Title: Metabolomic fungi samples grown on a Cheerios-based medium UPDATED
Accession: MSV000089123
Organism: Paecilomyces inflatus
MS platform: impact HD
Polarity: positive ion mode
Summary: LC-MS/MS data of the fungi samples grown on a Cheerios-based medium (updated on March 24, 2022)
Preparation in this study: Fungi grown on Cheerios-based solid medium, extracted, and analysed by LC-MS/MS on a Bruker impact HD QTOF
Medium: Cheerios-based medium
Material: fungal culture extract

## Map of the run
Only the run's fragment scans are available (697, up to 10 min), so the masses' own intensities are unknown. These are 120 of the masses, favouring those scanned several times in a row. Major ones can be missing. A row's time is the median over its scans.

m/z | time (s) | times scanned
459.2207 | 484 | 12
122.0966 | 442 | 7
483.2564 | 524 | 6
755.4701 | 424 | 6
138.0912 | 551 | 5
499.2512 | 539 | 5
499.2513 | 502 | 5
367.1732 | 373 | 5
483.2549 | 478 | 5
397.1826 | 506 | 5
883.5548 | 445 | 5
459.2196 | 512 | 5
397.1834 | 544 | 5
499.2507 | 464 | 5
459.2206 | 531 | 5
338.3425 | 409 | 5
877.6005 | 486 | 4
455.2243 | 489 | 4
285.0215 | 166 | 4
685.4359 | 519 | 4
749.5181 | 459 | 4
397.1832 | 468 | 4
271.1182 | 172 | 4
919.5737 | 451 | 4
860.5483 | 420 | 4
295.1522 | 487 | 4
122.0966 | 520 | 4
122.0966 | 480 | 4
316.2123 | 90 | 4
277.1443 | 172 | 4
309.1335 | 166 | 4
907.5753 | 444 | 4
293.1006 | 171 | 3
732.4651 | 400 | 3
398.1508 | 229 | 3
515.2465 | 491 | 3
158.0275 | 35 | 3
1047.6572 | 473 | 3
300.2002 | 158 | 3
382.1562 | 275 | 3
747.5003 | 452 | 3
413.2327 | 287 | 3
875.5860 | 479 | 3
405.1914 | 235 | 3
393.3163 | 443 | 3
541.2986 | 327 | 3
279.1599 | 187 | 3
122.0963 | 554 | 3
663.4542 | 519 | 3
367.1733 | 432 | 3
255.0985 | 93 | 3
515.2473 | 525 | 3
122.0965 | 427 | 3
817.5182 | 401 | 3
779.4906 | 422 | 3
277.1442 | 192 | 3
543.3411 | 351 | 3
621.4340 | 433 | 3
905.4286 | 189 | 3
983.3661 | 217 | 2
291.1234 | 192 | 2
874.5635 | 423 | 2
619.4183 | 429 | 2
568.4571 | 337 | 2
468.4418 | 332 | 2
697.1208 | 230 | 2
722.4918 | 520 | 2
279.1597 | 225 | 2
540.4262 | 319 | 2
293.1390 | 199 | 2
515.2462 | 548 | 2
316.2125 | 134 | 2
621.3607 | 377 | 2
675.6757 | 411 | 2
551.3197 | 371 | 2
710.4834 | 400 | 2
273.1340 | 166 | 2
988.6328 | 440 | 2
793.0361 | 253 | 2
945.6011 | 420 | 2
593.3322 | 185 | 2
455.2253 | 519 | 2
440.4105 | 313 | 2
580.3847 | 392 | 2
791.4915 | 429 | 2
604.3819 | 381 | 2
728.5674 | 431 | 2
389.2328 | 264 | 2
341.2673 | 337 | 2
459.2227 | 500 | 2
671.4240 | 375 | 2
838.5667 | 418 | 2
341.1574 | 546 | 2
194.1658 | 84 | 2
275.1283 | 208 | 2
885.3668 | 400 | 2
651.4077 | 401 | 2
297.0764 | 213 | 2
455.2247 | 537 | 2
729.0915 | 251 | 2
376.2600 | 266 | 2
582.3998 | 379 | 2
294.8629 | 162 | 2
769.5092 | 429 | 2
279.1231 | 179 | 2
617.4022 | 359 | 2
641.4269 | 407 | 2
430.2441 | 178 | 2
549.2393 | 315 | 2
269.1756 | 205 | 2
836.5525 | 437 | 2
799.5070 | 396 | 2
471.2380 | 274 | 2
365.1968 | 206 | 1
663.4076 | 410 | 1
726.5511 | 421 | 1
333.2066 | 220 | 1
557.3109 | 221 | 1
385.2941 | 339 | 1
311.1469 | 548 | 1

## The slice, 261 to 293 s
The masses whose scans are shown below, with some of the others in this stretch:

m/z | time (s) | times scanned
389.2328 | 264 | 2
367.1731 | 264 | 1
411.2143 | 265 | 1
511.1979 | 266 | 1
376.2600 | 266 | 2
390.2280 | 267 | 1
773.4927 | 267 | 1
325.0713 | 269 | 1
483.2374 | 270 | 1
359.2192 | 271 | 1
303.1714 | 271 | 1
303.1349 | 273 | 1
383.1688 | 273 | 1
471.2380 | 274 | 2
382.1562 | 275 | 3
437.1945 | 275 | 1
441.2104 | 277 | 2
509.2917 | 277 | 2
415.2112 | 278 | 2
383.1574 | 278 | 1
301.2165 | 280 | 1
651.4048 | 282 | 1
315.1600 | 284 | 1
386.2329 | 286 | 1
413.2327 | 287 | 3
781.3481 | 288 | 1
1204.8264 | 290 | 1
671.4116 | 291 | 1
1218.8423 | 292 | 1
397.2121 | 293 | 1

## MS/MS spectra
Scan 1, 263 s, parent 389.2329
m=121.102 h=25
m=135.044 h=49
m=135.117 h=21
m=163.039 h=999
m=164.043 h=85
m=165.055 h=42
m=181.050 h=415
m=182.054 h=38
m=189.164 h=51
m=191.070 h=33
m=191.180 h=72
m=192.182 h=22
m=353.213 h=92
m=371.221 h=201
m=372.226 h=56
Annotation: Tentatively Mer-NF5003E, CC1CCC2C(C)(C)C(O)CCC2(C)C12Cc1c(O)cc(CO)c(C=O)c1O2 or a related isomer (C23H32O5, [M+H]+). Estimated probability 0.62.
Fragment ions:
135.044 C8H7O2+
163.039 C9H7O3+
165.055 C9H9O3+
181.050 C9H9O4+
189.164 C14H21+
191.180 C14H23+
353.213 C23H29O3+
371.221 C23H31O4+
Chance of each structure for C23H32O5 [M+H]+:
0.36 Mer-NF5003E, CC1CCC2C(C)(C)C(O)CCC2(C)C12Cc1c(O)cc(CO)c(C=O)c1O2
0.19 Myrothecisin D, CC1CCC2C(=CCC(O)C2(C)C)C1(C)Cc1c(O)cc(CO)c(C=O)c1O
0.13 CC1CCC2C(C)(C)C(O)CCC2(C)C12Cc1c(cc(CO)c(C=O)c1O)O2
0.32 something else

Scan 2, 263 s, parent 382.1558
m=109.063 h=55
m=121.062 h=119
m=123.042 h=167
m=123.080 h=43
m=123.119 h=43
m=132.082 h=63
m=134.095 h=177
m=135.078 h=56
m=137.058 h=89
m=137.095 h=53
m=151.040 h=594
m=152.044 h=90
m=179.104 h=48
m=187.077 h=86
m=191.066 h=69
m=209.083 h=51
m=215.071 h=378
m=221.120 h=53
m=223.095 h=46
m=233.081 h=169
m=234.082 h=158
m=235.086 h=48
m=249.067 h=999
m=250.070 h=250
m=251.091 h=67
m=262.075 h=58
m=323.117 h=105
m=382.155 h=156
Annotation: [M+H]+ of C24H19N3O2, probably Benzomalvin-A, CN1C(=O)c2ccccc2-n2c(nc3ccccc3c2=O)C1Cc1ccccc1.

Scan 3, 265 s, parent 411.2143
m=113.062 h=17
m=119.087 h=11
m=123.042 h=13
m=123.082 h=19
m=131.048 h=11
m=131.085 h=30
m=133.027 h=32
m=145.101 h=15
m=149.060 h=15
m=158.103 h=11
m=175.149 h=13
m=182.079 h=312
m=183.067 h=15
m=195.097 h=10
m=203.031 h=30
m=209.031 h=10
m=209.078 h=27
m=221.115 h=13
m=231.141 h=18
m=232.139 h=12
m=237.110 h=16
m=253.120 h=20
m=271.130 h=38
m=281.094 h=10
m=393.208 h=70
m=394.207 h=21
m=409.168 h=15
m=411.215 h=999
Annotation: Appears at about the same time as scan 1, and together they fit one molecule, C23H32O5, as [M+H]+ there and [M+Na]+ here. The ion is then C23H32NaO5+.

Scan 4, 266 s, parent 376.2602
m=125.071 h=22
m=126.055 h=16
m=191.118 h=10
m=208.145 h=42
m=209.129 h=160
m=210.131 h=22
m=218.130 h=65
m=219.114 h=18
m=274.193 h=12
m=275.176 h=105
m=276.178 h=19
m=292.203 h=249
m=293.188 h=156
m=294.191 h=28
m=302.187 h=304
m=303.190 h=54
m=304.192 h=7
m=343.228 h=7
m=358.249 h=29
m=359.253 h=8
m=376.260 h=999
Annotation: Ion formula C21H34N3O3+; adduct and structure open. Estimated probability 0.94. Class: Benzene and substituted derivatives.
Fragment ions:
125.071 C6H9N2O+
126.055 C6H8NO2+
208.145 C11H18N3O+
209.129 C11H17N2O2+
218.130 C12H16N3O+
219.114 C12H15N2O2+
275.176 C16H23N2O2+
292.203 C16H26N3O2+
302.187 C17H24N3O2+
358.249 C21H32N3O2+
376.260 C21H34N3O3+ precursor

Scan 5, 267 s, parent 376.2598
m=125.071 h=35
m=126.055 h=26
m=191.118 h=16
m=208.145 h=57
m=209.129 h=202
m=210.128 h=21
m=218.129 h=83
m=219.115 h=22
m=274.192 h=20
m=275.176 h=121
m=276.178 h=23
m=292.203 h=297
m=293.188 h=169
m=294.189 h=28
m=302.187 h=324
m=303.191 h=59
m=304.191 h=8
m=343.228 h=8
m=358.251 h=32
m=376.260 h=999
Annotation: Ion formula C21H34N3O3+; adduct and structure open. Estimated probability 0.94. Class: Benzene and substituted derivatives.
Fragment ions:
125.071 C6H9N2O+
126.055 C6H8NO2+
191.118 C11H15N2O+
208.145 C11H18N3O+
209.129 C11H17N2O2+
218.129 C12H16N3O+
274.192 C16H24N3O+
275.176 C16H23N2O2+
292.203 C16H26N3O2+
293.188 C19H23N3+•
302.187 C17H24N3O2+
358.251 C21H32N3O2+
376.260 C21H34N3O3+ precursor

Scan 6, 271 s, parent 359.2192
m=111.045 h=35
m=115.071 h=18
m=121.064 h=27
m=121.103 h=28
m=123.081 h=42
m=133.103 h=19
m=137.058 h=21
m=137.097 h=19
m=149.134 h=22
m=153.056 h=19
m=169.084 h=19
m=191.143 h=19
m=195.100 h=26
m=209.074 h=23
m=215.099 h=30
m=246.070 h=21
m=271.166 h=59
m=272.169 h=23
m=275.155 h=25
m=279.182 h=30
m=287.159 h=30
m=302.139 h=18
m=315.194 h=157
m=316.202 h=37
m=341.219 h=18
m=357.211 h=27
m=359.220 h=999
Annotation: Small ions: 153.056 C8H9O3+, 137.097 C9H13O+, 123.081 C8H11O+.

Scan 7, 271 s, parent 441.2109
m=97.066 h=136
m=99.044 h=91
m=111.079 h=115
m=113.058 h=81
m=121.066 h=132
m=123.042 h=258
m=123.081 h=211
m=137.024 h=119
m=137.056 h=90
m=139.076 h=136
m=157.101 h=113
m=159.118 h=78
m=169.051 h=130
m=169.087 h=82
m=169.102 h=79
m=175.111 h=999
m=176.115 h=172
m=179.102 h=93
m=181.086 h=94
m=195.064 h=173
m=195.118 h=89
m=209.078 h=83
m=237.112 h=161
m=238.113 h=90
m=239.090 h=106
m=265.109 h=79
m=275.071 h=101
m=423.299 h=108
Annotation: Small ions: 169.102 C13H13+, 169.087 C9H13O3+, 169.051 C9H5N4+, 139.076 C8H11O2+, 123.081 C8H11O+, 99.044 C5H7O2+, 97.066 C6H9O+.

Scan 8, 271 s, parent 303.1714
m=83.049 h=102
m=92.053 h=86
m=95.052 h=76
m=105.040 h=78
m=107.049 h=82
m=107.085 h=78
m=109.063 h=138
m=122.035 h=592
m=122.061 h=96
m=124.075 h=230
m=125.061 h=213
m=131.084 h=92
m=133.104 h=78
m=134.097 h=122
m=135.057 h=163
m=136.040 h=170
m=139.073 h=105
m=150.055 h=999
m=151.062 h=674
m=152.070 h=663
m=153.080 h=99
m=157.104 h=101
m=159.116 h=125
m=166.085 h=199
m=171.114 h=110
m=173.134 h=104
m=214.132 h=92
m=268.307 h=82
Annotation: Ion formula probably C17H23N2O3+. Estimated probability 0.54.
Fragment ions:
83.049 C5H7O+
107.049 C7H7O+
122.061 C7H8NO+
125.061 C7H9O2+
134.097 C9H12N+
136.040 C7H6NO2+
150.055 C8H8NO2+
151.062 C8H9NO2+•
152.070 C8H10NO2+

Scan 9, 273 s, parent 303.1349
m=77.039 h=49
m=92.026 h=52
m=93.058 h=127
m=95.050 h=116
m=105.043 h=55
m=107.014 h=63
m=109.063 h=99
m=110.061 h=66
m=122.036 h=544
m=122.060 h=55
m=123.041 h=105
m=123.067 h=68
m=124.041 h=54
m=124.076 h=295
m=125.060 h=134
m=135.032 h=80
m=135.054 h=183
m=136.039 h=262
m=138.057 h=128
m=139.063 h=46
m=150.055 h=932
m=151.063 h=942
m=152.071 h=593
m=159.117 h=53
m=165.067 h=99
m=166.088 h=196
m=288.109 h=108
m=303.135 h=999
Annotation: Ion formula C16H19N2O4+; adduct and structure open. Estimated probability 0.99.
Fragment ions:
77.039 C6H5+
93.058 C6H7N+•
95.050 C6H7O+
110.061 C6H8NO+
122.036 C7H6O2+•
122.060 C7H8NO+
124.076 C7H10NO+
125.060 C7H9O2+
136.039 C7H6NO2+
150.055 C8H8NO2+
151.063 C8H9NO2+•
152.071 C8H10NO2+
159.117 C12H15+
165.067 C8H9N2O2+
303.135 C16H19N2O4+ precursor

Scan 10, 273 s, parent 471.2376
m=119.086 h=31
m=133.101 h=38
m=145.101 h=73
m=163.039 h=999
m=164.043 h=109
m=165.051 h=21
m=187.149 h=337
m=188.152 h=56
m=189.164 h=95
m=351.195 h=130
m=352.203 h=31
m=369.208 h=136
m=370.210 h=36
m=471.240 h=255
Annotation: Ion formula C27H35O7+; adduct and structure open. Estimated probability 0.99.
Fragment ions:
145.101 C11H13+
163.039 C9H7O3+
187.149 C14H19+
189.164 C14H21+
351.195 C23H27O3+
369.208 C23H29O4+
471.240 C27H35O7+ precursor

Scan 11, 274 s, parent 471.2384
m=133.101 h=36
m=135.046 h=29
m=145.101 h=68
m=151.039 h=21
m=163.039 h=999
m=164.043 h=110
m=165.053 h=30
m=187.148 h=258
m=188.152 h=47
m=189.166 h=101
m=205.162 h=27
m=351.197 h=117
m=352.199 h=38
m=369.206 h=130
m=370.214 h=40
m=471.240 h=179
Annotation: Ion formula C27H35O7+; adduct and structure open. Estimated probability 0.99.
Fragment ions:
145.101 C11H13+
163.039 C9H7O3+
187.148 C14H19+
351.197 C23H27O3+
369.206 C23H29O4+
471.240 C27H35O7+ precursor

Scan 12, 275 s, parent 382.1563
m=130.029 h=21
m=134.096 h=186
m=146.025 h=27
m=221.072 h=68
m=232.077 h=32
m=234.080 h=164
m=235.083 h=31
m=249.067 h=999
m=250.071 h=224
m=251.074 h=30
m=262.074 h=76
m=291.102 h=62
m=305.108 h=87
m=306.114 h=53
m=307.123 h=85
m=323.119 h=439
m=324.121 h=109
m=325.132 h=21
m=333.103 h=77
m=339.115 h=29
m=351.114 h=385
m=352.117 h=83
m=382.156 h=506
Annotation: C24H19N3O2, seen as [M+H]+. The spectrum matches Benzomalvin-A, c1cccc2c1-n1c(nc3ccccc3c1=O)C(Cc1ccccc1)N(C)C2=O (MSI level 2).
Fragment ions:
134.096 C9H12N+
221.072 C14H9N2O+
232.077 C16H10NO+
234.080 C15H10N2O+•
249.067 C15H9N2O2+
305.108 C22H13N2+
307.123 C22H15N2+
323.119 C22H15N2O+
333.103 C23H13N2O+
351.114 C23H15N2O2+
382.156 C24H20N3O2+ precursor

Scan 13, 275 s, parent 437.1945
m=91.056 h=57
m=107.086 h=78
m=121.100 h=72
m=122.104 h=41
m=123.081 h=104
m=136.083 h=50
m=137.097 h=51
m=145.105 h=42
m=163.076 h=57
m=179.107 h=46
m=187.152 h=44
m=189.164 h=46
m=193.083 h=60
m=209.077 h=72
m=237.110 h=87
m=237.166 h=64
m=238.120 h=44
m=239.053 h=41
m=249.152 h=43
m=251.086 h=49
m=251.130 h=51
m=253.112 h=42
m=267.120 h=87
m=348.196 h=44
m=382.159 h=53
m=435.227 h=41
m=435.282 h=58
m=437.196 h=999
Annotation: Tentatively Eplerenone, COC(=O)C1CC2=CC(=O)CCC2(C)C23OC2CC2(C)C(CCC24CCC(=O)O4)C13 (C24H30O6, [M+Na]+).

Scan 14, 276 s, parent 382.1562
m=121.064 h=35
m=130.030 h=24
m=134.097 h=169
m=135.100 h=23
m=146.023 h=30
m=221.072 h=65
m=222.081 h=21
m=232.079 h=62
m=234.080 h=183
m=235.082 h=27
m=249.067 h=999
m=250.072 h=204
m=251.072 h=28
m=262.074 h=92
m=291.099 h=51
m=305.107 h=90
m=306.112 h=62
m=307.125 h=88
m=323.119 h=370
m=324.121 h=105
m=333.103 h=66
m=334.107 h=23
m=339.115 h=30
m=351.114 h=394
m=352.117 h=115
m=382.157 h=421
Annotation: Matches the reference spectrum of Benzomalvin-A. Formula C24H19N3O2, ion [M+H]+, structure CN1C(=O)c2ccccc2-n2c(nc3ccccc3c2=O)C1Cc1ccccc1.
Fragment ions:
134.097 C9H12N+
221.072 C14H9N2O+
234.080 C15H10N2O+•
249.067 C15H9N2O2+
305.107 C22H13N2+
307.125 C22H15N2+
323.119 C22H15N2O+
333.103 C23H13N2O+
351.114 C23H15N2O2+
382.157 C24H20N3O2+ precursor

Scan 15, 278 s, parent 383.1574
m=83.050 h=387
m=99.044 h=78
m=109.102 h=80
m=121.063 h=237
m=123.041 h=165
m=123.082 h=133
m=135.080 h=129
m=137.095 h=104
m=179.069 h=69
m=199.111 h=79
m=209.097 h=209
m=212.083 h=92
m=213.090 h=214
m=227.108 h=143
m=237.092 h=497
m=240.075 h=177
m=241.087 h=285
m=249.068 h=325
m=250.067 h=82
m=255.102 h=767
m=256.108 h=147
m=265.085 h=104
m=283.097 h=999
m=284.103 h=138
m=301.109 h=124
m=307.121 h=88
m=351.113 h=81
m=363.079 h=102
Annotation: Small ions: 109.102 C8H13+, 83.050 C5H7O+.

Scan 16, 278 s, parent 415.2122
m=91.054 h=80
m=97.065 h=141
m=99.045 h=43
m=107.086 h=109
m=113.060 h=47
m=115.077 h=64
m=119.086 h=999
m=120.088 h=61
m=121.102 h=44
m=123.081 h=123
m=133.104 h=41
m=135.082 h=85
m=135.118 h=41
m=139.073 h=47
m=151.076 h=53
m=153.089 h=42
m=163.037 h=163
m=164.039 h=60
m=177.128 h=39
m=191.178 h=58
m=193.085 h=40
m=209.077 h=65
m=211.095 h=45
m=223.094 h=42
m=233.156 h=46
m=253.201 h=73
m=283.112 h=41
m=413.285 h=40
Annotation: Comes out with scan 13, and together they fit one molecule, C24H30O6, as [M+Na]+ there and [M+H]+ here. The ion is then C24H31O6+.
Fragment ions:
91.054 C7H7+
97.065 C6H9O+
99.045 C5H7O2+
107.086 C8H11+
113.060 C6H9O2+
119.086 C9H11+
121.102 C9H13+
123.081 C8H11O+
151.076 C9H11O2+
283.112 C21H15O+

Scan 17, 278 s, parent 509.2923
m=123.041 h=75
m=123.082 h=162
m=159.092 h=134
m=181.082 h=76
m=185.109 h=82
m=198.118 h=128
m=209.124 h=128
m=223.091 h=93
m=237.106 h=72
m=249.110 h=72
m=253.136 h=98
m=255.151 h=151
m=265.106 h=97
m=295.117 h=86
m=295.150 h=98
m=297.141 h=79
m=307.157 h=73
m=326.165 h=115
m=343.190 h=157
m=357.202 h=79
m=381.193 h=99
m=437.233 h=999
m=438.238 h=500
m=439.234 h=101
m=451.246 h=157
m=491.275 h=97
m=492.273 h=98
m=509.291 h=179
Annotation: Small ions: 159.092 C10H11N2+.

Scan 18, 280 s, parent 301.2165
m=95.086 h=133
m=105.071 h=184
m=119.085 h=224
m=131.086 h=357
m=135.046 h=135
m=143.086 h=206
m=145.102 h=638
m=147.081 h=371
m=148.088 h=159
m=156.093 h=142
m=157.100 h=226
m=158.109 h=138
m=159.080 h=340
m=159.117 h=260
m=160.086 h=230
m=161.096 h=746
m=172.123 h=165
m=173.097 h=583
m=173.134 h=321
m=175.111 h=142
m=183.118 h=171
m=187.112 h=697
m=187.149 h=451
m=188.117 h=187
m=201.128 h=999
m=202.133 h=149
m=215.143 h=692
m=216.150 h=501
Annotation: Likely formula C20H28O2 ([M+H]+, ion C20H29O2+). Estimated probability 0.82.
Fragment ions:
95.086 C7H11+
119.085 C9H11+
131.086 C10H11+
143.086 C11H11+
145.102 C11H13+
147.081 C10H11O+
156.093 C12H12+•
158.109 C12H14+•
159.080 C11H11O+
159.117 C12H15+
161.096 C11H13O+
173.097 C12H13O+
173.134 C13H17+
187.112 C13H15O+
187.149 C14H19+
201.128 C14H17O+
215.143 C15H19O+

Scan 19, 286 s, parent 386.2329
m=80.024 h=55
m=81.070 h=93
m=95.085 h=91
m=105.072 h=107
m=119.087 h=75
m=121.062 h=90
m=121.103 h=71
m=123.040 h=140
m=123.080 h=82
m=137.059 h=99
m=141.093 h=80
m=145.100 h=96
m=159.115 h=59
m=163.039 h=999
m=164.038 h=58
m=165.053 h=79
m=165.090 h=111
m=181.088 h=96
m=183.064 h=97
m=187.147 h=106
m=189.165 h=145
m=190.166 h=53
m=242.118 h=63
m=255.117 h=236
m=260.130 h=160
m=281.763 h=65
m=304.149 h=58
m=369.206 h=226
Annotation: Ion formula C23H32NO4+; adduct and structure open. Estimated probability 0.96.
Fragment ions:
81.070 C6H9+
95.085 C7H11+
119.087 C9H11+
123.080 C8H11O+
137.059 C8H9O2+
163.039 C9H7O3+
165.090 C10H13O2+
242.118 C15H16NO2+
255.117 C20H15+
369.206 C23H29O4+

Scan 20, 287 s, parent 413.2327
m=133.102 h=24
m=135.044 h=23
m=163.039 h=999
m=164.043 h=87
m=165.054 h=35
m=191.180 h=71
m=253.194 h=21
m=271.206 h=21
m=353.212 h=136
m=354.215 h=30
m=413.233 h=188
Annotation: Tentatively Stachybotrysin B, CC(=O)OC1CCC2(C)C(CCC(C)C23Cc2c(O)cc(CO)c(C=O)c2O3)C1(C)C or a related isomer (C25H34O6, [M+H-H2O]+). Estimated probability 0.61.
Fragment ions:
163.039 C9H7O3+
191.180 C14H23+
353.212 C23H29O3+
413.233 C25H33O5+ precursor
Chance of each structure for C25H34O6 [M+H-H2O]+:
0.06 Stachybotrysin B, CC(=O)OC1CCC2(C)C(CCC(C)C23Cc2c(O)cc(CO)c(C=O)c2O3)C1(C)C
0.05 Myrothecisin C, CC(=O)OC1CC=C2C(CCC(C)C2(C)Cc2c(O)cc(CO)c(C=O)c2O)C1(C)C
0.89 something else

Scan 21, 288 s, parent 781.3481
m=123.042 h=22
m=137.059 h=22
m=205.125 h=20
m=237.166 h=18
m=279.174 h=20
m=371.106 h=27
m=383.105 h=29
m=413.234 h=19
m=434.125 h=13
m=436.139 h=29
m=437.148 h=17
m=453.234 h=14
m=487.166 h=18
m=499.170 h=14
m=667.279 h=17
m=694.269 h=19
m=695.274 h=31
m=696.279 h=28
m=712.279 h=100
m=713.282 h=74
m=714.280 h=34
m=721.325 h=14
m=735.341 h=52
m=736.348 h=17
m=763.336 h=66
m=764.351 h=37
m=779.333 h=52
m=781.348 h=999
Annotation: Precursor loses H2O to 763.336.

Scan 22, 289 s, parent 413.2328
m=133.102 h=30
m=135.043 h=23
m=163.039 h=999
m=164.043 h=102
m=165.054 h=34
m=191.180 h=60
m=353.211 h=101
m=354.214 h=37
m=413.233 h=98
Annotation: Tentatively Stachybotrysin B, CC(=O)OC1CCC2(C)C(CCC(C)C23Cc2c(O)cc(CO)c(C=O)c2O3)C1(C)C or a related isomer (C25H34O6, [M+H-H2O]+). Estimated probability 0.61.
Fragment ions:
163.039 C9H7O3+
191.180 C14H23+
353.211 C23H29O3+
413.233 C25H33O5+ precursor
Chance of each structure for C25H34O6 [M+H-H2O]+:
0.06 Stachybotrysin B, CC(=O)OC1CCC2(C)C(CCC(C)C23Cc2c(O)cc(CO)c(C=O)c2O3)C1(C)C
0.05 Myrothecisin C, CC(=O)OC1CC=C2C(CCC(C)C2(C)Cc2c(O)cc(CO)c(C=O)c2O)C1(C)C
0.89 something else

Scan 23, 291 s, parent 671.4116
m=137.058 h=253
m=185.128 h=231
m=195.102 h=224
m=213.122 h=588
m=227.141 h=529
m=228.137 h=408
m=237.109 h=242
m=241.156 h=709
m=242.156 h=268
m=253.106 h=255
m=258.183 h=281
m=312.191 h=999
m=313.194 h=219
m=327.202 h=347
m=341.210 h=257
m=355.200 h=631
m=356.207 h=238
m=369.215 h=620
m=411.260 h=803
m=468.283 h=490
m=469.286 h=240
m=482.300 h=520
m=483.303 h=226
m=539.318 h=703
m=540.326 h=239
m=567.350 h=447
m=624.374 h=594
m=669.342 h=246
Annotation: No annotation.

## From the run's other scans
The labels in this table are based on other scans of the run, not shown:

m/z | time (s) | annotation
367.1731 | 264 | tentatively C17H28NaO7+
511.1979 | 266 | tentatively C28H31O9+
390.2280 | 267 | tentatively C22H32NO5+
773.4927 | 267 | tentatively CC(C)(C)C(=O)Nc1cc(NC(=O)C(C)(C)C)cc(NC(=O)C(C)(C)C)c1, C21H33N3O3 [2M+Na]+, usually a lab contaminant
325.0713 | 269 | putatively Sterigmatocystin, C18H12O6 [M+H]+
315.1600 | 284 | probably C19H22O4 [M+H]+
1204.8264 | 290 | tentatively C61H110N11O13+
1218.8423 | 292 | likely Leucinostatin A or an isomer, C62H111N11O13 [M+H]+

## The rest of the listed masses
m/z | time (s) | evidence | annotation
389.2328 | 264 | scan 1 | tentatively Mer-NF5003E or an isomer, C23H32O5 [M+H]+
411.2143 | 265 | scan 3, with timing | probably [M+Na]+ of the molecule that gives 389.2328 (tentatively Mer-NF5003E or an isomer)
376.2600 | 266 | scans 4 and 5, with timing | probably [M+H]+ of the molecule that gives 773.4927 (C21H33N3O3), usually a lab contaminant
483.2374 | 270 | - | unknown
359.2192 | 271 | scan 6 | unknown
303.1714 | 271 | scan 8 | tentatively C17H23N2O3+
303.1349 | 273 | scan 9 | C16H19N2O4+
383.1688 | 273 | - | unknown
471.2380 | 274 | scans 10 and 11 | C27H35O7+
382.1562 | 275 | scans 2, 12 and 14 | likely Benzomalvin-A, C24H19N3O2 [M+H]+
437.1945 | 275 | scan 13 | tentatively Eplerenone, C24H30O6 [M+Na]+
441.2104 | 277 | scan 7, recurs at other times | unknown (perhaps background, or a peak's tail)
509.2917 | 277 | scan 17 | unknown
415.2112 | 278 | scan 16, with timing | probably [M+H]+ of the molecule that gives 437.1945 (tentatively Eplerenone)
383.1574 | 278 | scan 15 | unknown
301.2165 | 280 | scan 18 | probably C20H28O2 [M+H]+
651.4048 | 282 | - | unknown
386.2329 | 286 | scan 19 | C23H32NO4+
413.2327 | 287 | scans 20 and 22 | tentatively Stachybotrysin B or an isomer, C25H34O6 [M+H-H2O]+
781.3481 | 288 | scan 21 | unknown
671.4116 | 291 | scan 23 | unknown
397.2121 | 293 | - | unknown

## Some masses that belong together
- At 264 s, 2 masses probably come from one molecule, tentatively Mer-NF5003E or an isomer (C23H32O5): 389.2328 [M+H]+ and 411.2143 [M+Na]+.
- At 267 s, 2 masses probably come from one molecule, tentatively CC(C)(C)C(=O)Nc1cc(NC(=O)C(C)(C)C)cc(NC(=O)C(C)(C)C)c1 (C21H33N3O3), usually a lab contaminant: 773.4927 [2M+Na]+ and 376.2600 [M+H]+.
- At 275 s, 2 masses probably come from one molecule, tentatively Eplerenone (C24H30O6): 437.1945 [M+Na]+ and 415.2112 [M+H]+.